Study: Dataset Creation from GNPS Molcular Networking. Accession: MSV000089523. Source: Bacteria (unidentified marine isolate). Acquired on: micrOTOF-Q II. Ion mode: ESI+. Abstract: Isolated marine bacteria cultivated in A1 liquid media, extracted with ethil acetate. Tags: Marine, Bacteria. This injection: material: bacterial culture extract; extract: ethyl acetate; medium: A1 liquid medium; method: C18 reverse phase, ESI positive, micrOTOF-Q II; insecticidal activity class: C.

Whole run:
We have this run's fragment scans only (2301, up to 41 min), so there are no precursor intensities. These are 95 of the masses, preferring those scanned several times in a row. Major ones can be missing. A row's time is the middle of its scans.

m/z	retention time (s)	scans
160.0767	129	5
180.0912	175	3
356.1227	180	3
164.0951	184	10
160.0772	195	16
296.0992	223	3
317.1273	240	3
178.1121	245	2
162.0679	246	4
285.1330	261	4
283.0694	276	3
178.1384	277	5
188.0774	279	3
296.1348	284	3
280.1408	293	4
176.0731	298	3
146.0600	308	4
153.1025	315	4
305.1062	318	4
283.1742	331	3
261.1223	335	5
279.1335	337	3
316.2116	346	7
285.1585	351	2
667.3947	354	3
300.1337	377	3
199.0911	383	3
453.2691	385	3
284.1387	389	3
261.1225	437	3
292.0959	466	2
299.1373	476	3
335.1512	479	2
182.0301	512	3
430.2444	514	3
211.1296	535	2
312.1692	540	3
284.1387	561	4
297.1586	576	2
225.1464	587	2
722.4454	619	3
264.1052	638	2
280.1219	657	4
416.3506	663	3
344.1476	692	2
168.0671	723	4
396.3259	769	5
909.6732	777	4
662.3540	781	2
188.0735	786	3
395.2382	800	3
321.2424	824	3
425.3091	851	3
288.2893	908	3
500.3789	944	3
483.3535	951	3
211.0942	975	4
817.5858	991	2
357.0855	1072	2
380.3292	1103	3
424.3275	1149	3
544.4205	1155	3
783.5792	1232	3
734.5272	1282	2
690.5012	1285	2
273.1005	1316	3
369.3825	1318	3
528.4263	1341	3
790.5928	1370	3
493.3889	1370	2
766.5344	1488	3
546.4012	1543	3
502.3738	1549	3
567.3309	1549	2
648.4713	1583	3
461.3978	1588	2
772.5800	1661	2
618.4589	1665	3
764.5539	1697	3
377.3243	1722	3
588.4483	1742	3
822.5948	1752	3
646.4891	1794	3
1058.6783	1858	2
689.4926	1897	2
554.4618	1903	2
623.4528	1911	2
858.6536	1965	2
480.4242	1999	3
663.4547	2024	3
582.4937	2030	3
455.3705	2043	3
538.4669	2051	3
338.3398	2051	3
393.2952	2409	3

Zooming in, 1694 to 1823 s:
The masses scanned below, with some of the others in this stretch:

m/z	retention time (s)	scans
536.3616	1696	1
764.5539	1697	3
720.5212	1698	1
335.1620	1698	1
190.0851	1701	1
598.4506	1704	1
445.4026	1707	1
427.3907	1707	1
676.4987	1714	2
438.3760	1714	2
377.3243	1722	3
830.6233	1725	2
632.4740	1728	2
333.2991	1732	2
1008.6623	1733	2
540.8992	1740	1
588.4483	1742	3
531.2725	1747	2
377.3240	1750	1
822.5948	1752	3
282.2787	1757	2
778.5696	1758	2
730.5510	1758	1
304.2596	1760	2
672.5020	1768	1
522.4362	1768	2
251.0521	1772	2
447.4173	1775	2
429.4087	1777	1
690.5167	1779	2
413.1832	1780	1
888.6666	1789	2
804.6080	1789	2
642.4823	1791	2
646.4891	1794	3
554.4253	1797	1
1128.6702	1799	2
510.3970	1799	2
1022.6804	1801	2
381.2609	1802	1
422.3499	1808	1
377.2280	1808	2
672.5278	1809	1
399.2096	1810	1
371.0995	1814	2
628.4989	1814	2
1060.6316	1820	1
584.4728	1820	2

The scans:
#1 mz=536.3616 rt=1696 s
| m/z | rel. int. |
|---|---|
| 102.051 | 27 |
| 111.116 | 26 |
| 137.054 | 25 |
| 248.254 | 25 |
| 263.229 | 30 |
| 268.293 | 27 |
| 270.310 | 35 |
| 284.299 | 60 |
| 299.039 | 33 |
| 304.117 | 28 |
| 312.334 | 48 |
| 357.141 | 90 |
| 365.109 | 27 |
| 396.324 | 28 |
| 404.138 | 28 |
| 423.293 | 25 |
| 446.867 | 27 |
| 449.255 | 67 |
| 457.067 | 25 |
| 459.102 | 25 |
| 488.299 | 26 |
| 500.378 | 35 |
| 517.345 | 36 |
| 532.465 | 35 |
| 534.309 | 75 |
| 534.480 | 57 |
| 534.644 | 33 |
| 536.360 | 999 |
Losses from the precursor: HCl to 500.378. Small ions: 111.116 C8H15+. No formula scored well. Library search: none.

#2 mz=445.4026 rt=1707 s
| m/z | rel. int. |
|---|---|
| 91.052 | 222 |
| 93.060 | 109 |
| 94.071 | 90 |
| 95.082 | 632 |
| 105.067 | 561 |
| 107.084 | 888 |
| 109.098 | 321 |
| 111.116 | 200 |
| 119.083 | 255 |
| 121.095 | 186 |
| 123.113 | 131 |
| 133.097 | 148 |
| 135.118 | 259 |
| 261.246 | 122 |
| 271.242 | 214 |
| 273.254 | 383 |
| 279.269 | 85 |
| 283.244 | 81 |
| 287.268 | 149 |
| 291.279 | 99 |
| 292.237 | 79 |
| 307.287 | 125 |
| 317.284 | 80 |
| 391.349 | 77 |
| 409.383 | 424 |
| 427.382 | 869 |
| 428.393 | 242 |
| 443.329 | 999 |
Small ions: 135.118 C10H15+, 121.095 C4H13N2O2+, 111.116 C8H15+. No formula scored well. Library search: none.

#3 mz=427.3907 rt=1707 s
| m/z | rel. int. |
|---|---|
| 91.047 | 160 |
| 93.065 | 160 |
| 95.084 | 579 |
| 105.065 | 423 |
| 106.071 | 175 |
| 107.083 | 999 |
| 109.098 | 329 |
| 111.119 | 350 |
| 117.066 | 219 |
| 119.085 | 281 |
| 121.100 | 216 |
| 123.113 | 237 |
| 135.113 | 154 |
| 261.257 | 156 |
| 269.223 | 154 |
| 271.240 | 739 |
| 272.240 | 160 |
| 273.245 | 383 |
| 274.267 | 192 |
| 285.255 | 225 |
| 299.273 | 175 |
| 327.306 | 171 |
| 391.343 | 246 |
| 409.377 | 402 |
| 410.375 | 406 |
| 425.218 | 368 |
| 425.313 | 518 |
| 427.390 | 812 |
Losses from the precursor: H2O to 409.377. Candidate ion formulas, none certain: C30H51O+ 0.64; C25H51N2O3+ 0.27; C28H52NaO+ 0.09. Under C30H51O+: fragments: 409.377 C30H49+, 327.306 C24H39+, 299.273 C22H35+, 285.255 C21H33+, 271.240 C20H31+, 269.223 C20H29+, 261.257 C19H33+, 121.100 C9H13+, 119.085 C9H11+, 107.083 C8H11+, 95.084 C7H11+. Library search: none.

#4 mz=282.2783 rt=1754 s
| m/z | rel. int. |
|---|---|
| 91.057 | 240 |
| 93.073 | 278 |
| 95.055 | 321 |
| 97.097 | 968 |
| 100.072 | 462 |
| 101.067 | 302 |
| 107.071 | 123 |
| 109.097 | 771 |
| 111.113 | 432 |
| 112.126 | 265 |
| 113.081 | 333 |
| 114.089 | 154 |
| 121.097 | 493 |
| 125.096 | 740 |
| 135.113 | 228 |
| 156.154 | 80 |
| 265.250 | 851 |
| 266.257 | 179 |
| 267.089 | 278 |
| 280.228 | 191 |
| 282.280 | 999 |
Ion formula probably C18H36NO+. Much of the strong signal is not assigned to this ion.

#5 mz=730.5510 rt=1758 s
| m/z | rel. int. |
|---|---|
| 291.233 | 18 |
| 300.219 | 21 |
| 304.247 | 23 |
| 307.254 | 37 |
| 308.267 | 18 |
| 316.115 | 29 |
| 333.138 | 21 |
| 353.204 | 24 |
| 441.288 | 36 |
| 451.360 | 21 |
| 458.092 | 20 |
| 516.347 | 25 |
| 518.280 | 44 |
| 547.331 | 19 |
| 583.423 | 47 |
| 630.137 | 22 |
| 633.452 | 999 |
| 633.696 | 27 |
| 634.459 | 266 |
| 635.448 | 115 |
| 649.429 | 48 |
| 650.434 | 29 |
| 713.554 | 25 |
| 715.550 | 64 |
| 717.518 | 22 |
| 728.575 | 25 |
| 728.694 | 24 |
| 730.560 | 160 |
Candidate ion formulas, none certain: C40H76NO10+ 0.18. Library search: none.

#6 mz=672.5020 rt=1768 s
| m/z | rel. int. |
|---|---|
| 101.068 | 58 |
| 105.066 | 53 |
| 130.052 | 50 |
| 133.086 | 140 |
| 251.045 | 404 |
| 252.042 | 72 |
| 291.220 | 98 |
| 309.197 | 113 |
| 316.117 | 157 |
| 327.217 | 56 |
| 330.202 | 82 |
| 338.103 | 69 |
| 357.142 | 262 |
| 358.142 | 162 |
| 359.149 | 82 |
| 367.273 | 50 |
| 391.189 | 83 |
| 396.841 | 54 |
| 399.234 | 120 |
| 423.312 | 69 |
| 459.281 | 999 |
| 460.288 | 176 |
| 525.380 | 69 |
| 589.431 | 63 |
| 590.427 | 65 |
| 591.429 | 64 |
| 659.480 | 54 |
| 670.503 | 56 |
Candidate ion formulas, none certain: C37H71NO7P+ 0.12. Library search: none.

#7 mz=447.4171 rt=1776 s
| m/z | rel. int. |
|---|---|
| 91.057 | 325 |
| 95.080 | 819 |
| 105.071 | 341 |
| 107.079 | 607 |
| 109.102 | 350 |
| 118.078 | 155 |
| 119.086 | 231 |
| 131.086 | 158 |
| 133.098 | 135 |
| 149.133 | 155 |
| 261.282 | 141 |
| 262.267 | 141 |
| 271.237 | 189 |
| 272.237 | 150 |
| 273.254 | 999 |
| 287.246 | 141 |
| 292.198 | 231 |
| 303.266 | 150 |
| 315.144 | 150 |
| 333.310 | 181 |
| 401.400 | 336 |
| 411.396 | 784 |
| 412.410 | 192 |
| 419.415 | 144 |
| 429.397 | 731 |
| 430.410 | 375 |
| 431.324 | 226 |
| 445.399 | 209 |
Losses from the precursor: 2 H2O to 411.396. Small ions: 149.133 C11H17+, 109.102 C8H13+. No formula scored well. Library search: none.

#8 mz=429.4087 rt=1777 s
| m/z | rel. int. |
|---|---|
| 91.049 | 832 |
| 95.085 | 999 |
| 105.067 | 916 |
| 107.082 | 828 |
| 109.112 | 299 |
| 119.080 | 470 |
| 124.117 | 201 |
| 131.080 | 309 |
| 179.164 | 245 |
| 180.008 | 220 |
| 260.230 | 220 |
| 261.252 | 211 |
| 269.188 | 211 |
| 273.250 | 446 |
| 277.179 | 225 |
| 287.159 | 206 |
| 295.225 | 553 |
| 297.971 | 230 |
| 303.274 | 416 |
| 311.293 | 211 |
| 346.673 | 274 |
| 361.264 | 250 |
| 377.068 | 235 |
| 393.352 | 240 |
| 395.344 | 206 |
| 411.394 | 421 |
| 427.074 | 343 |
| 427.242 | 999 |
Losses from the precursor: H2O to 411.394. No formula scored well. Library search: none.

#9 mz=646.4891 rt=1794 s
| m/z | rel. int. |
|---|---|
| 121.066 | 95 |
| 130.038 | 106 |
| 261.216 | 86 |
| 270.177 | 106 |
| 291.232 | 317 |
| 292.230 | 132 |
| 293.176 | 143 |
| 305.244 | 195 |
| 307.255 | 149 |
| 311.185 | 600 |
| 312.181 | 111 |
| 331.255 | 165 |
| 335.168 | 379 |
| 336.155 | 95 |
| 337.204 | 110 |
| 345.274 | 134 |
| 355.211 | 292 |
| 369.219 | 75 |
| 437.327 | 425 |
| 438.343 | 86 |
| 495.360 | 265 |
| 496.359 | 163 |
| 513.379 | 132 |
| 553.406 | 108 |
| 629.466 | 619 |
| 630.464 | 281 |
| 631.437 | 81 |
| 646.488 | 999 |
No formula scored well. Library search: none.

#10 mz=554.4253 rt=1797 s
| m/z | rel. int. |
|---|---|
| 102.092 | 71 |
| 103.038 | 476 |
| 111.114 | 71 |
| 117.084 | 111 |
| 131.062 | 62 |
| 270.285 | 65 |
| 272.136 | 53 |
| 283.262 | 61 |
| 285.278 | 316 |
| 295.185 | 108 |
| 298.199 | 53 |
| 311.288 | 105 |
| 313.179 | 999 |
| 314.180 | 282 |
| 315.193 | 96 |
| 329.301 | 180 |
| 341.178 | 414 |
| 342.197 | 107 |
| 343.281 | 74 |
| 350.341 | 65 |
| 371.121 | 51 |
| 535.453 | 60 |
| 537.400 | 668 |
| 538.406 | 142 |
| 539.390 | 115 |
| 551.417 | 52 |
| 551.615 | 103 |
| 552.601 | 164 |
Losses from the precursor: NH3 to 537.400. Small ions: 103.038 C4H7O3+. No formula scored well. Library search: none.

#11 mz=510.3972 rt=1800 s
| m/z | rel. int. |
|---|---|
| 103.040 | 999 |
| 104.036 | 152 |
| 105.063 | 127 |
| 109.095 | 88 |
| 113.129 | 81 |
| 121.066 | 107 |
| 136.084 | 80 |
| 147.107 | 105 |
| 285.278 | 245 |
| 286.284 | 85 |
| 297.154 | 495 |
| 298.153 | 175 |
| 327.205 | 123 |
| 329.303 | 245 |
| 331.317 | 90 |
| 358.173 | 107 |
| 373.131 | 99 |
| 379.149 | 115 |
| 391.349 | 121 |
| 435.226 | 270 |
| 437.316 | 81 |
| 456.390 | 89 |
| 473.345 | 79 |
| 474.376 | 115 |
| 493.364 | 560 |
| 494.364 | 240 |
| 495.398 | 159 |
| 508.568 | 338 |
Losses from the precursor: NH3 to 493.364, 2 H2O to 474.376. No formula scored well. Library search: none.

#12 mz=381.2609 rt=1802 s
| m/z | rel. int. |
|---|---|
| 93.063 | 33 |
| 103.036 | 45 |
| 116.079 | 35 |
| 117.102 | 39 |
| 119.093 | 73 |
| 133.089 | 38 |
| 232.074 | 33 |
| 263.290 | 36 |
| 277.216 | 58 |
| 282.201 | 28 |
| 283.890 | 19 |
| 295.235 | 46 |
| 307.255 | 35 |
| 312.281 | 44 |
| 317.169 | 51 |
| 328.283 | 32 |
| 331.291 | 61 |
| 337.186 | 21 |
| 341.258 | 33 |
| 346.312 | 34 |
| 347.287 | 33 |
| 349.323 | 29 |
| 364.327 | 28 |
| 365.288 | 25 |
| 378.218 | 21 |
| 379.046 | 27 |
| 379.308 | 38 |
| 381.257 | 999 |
Small ions: 117.102 C5H13N2O+. No formula scored well. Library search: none.

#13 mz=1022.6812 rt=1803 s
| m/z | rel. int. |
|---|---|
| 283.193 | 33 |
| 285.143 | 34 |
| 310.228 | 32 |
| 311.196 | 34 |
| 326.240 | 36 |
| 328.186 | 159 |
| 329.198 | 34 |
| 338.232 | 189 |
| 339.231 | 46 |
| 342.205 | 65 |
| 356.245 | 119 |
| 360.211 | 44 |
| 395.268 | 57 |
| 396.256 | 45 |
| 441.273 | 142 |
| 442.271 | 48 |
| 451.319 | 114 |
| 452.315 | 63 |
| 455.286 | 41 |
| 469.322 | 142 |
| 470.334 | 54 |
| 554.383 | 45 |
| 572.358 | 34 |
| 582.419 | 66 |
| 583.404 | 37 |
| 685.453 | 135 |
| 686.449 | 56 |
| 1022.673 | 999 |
Ion C52H92N7O13+, likely [M+H]+ of C52H91N7O13; structure open.
Fragment ions:
m/z 283.193 C17H23N4+
m/z 310.228 C20H28N3+
m/z 1022.673 C52H92N7O13+ precursor
Structure candidates for C52H91N7O13 [M+H]+, most likely first:
CCC(C)C1NC(=O)C(CC(C)C)NC(=O)C(CC(=O)O)NC(=O)C(C(C)C)NC(=O)C(CC(C)C)NC(=O)C(CC(C)C)NC(=O)C(CCC(=O)O)NC(=O)CC(CCCCCCCCC(C)C)OC1=O 0.09
Surfactin B, CC(C)CCCCCCCCC1CC(=O)NC(CCC(=O)O)C(=O)NC(CC(C)C)C(=O)NC(CC(C)C)C(=O)NC(C(C)C)C(=O)NC(CC(=O)O)C(=O)NC(CC(C)C)C(=O)NC(CC(C)C)C(=O)O1 0.07
Surfactin, CCCCCCCCCCCC1CC(=O)NC(CCC(=O)O)C(=O)NC(CC(C)C)C(=O)NC(CC(C)C)C(=O)NC(C(C)C)C(=O)NC(CC(=O)O)C(=O)NC(CC(C)C)C(=O)NC(CC(C)C)C(=O)O1 0.03
none of these 0.81

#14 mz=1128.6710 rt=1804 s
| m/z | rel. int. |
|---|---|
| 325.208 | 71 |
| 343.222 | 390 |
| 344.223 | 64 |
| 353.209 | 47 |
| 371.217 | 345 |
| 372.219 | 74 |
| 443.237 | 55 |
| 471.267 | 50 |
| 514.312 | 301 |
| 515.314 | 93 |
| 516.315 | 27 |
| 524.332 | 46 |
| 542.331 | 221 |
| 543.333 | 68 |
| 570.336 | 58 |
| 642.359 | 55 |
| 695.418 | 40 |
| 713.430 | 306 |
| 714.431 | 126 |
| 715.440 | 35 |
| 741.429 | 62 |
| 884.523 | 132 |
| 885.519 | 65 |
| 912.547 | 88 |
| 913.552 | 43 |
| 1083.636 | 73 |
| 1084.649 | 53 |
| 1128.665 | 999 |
Ion C54H94N7O18+, likely [M+NH4]+ of C54H90N6O18; structure open.
Fragment ions:
m/z 1083.636 C53H91N6O17+ (CH3NO lost)
m/z 1128.665 C54H94N7O18+ precursor
Structure candidates for C54H90N6O18 [M+NH4]+, most likely first:
valinomycin, CC1OC(=O)C(C(C)C)N=C(O)C(C(C)C)OC(=O)C(C(C)C)N=C(O)C(C)OC(=O)C(C(C)C)N=C(O)C(C(C)C)OC(=O)C(C(C)C)N=C(O)C(C)OC(=O)C(C(C)C)N=C(O)C(C(C)C)OC(=O)C(C(C)C)N=C1O 0.25
CC1OC(=O)C(C(C)C)NC(=O)C(C(C)C)NC(=O)C(C(C)C)OC(=O)C(C)OC(=O)C(C(C)C)NC(=O)C(C(C)C)OC(=O)C(C(C)C)NC(=O)C(C)OC(=O)C(C(C)C)NC(=O)C(C(C)C)OC(=O)C(C(C)C)NC1=O 0.10
none of these 0.65

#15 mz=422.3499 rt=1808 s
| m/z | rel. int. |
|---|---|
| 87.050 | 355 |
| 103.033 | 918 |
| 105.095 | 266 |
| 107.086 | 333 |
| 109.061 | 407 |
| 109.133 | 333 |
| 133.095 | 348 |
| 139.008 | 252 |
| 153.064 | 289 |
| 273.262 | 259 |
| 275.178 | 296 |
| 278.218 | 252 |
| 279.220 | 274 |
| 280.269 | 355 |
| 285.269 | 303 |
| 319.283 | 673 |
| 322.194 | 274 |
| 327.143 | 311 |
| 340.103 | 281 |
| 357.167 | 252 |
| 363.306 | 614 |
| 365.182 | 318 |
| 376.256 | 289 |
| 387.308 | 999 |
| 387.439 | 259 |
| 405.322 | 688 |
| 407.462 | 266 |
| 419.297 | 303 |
Losses from the precursor: NH3 to 405.322, H2O + NH3 to 387.308. Small ions: 133.095 C5H13N2O2+, 107.086 C8H11+. No formula scored well. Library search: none.

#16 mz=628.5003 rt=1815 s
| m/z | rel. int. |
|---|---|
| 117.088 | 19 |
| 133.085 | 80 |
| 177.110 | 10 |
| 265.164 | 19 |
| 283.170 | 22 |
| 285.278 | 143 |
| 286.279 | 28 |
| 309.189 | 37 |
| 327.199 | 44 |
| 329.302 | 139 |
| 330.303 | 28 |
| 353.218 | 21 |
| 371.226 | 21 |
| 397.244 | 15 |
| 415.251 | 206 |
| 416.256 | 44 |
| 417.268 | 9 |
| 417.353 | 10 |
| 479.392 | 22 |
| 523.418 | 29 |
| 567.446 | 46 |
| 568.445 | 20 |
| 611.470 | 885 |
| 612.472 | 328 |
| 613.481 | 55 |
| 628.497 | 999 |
Ion formula probably C32H70NO10+.
Fragment ions:
m/z 133.085 C6H13O3+
m/z 285.278 C18H37O2+
m/z 309.189 C14H29O7+
m/z 327.199 C14H31O8+
m/z 329.302 C20H41O3+
m/z 415.251 C18H39O10+
m/z 567.446 C30H63O9+ (C2H7NO lost)
m/z 611.470 C32H67O10+ (NH3 lost)
m/z 628.497 C32H70NO10+ precursor

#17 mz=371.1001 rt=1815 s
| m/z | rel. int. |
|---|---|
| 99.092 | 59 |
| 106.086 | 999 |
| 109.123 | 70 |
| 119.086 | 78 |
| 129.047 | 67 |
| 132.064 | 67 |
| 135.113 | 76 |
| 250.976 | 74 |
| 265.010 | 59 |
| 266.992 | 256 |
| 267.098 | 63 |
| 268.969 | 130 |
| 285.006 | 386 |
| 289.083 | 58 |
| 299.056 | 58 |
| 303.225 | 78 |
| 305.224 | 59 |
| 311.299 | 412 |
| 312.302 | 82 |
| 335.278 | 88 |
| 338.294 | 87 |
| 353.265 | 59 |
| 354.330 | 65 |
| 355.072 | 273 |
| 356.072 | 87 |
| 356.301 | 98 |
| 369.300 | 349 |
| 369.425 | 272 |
Small ions: 132.064 C5H10NO3+, 106.086 C4H12NO2+, 99.092 C5H11N2+. No formula scored well. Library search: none.

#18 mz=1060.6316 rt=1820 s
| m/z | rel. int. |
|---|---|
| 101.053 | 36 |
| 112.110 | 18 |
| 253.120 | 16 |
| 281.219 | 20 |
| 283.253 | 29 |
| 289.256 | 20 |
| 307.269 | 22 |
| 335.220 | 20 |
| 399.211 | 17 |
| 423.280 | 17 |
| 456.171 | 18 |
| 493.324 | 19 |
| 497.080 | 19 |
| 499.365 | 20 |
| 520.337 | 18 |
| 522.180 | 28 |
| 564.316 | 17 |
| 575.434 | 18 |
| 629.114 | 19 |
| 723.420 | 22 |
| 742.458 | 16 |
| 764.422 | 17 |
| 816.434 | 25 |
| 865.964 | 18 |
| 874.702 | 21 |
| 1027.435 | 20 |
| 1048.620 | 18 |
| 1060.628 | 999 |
Ion formula probably C52H91KN7O13+. Another ion of the same compound would help confirm this.
Fragment ions:
m/z 112.110 C7H14N+
m/z 289.256 C14H33N4O2+
m/z 307.269 C14H35N4O3+
m/z 1060.628 C52H91KN7O13+ precursor

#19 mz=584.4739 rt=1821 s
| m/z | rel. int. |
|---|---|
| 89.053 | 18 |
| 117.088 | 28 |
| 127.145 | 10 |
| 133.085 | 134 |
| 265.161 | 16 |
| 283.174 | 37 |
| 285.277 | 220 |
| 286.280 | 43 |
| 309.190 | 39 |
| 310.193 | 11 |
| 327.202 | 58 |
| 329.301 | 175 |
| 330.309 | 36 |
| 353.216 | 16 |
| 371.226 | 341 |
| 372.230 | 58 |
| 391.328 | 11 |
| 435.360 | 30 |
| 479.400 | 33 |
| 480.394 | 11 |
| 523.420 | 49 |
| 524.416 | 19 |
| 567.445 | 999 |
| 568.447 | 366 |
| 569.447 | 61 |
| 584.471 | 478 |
[M+NH4]+ of C30H62O9; a weak lead is CCCCCCCCCCCCCCOCCOCCOCCOCCOCCOCCOCCOCCO or something close to it.
Fragment ions:
m/z 133.085 C6H13O3+
m/z 285.277 C18H37O2+
m/z 327.202 C14H31O8+
m/z 371.226 C16H35O9+
m/z 523.420 C28H59O8+ (C2H7NO lost)
m/z 567.445 C30H63O9+ (NH3 lost)
m/z 584.471 C30H66NO9+ precursor

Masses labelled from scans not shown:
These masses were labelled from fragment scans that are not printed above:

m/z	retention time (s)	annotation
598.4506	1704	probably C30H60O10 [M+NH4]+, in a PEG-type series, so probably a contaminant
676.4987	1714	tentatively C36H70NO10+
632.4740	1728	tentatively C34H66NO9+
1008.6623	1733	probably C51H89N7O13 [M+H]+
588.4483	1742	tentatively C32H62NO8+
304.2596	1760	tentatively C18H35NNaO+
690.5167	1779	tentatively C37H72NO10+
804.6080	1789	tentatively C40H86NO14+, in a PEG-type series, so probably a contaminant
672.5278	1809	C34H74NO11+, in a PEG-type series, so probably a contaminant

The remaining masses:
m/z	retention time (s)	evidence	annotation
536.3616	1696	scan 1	unlabelled
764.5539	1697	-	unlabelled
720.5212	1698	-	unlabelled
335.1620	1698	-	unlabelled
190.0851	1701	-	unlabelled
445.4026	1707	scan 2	unlabelled
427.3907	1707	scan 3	unlabelled
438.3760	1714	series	likely a PEG-type polymer or detergent, in a series with steps of C2H4O
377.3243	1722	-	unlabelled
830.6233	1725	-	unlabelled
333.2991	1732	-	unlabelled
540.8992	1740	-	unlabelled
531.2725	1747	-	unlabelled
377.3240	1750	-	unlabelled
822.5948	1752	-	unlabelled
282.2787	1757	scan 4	tentatively C18H36NO+ (the spectrum may be mixed)
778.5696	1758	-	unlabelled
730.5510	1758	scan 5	unlabelled
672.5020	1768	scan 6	unlabelled
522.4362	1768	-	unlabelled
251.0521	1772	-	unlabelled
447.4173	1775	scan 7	unlabelled
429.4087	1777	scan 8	unlabelled
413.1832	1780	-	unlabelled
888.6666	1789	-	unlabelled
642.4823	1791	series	likely a PEG-type polymer or detergent, in a series with steps of C2H4O
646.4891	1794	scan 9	unlabelled
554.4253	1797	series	likely a PEG-type polymer or detergent, in a series with steps of C2H4O
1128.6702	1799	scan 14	probably C54H90N6O18 [M+NH4]+
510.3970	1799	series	likely a PEG-type polymer or detergent, in a series with steps of C2H4O
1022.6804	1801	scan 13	probably C52H91N7O13 [M+H]+
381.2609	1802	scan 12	unlabelled
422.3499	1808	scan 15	unlabelled
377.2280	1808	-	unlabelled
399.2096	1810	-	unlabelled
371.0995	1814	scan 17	unlabelled
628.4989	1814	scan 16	tentatively C32H70NO10+, in a PEG-type series, so probably a contaminant
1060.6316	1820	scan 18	tentatively C52H91KN7O13+
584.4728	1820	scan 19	tentatively CCCCCCCCCCCCCCOCCOCCOCCOCCOCCOCCOCCOCCO or an isomer, C30H62O9 [M+NH4]+, usually a lab contaminant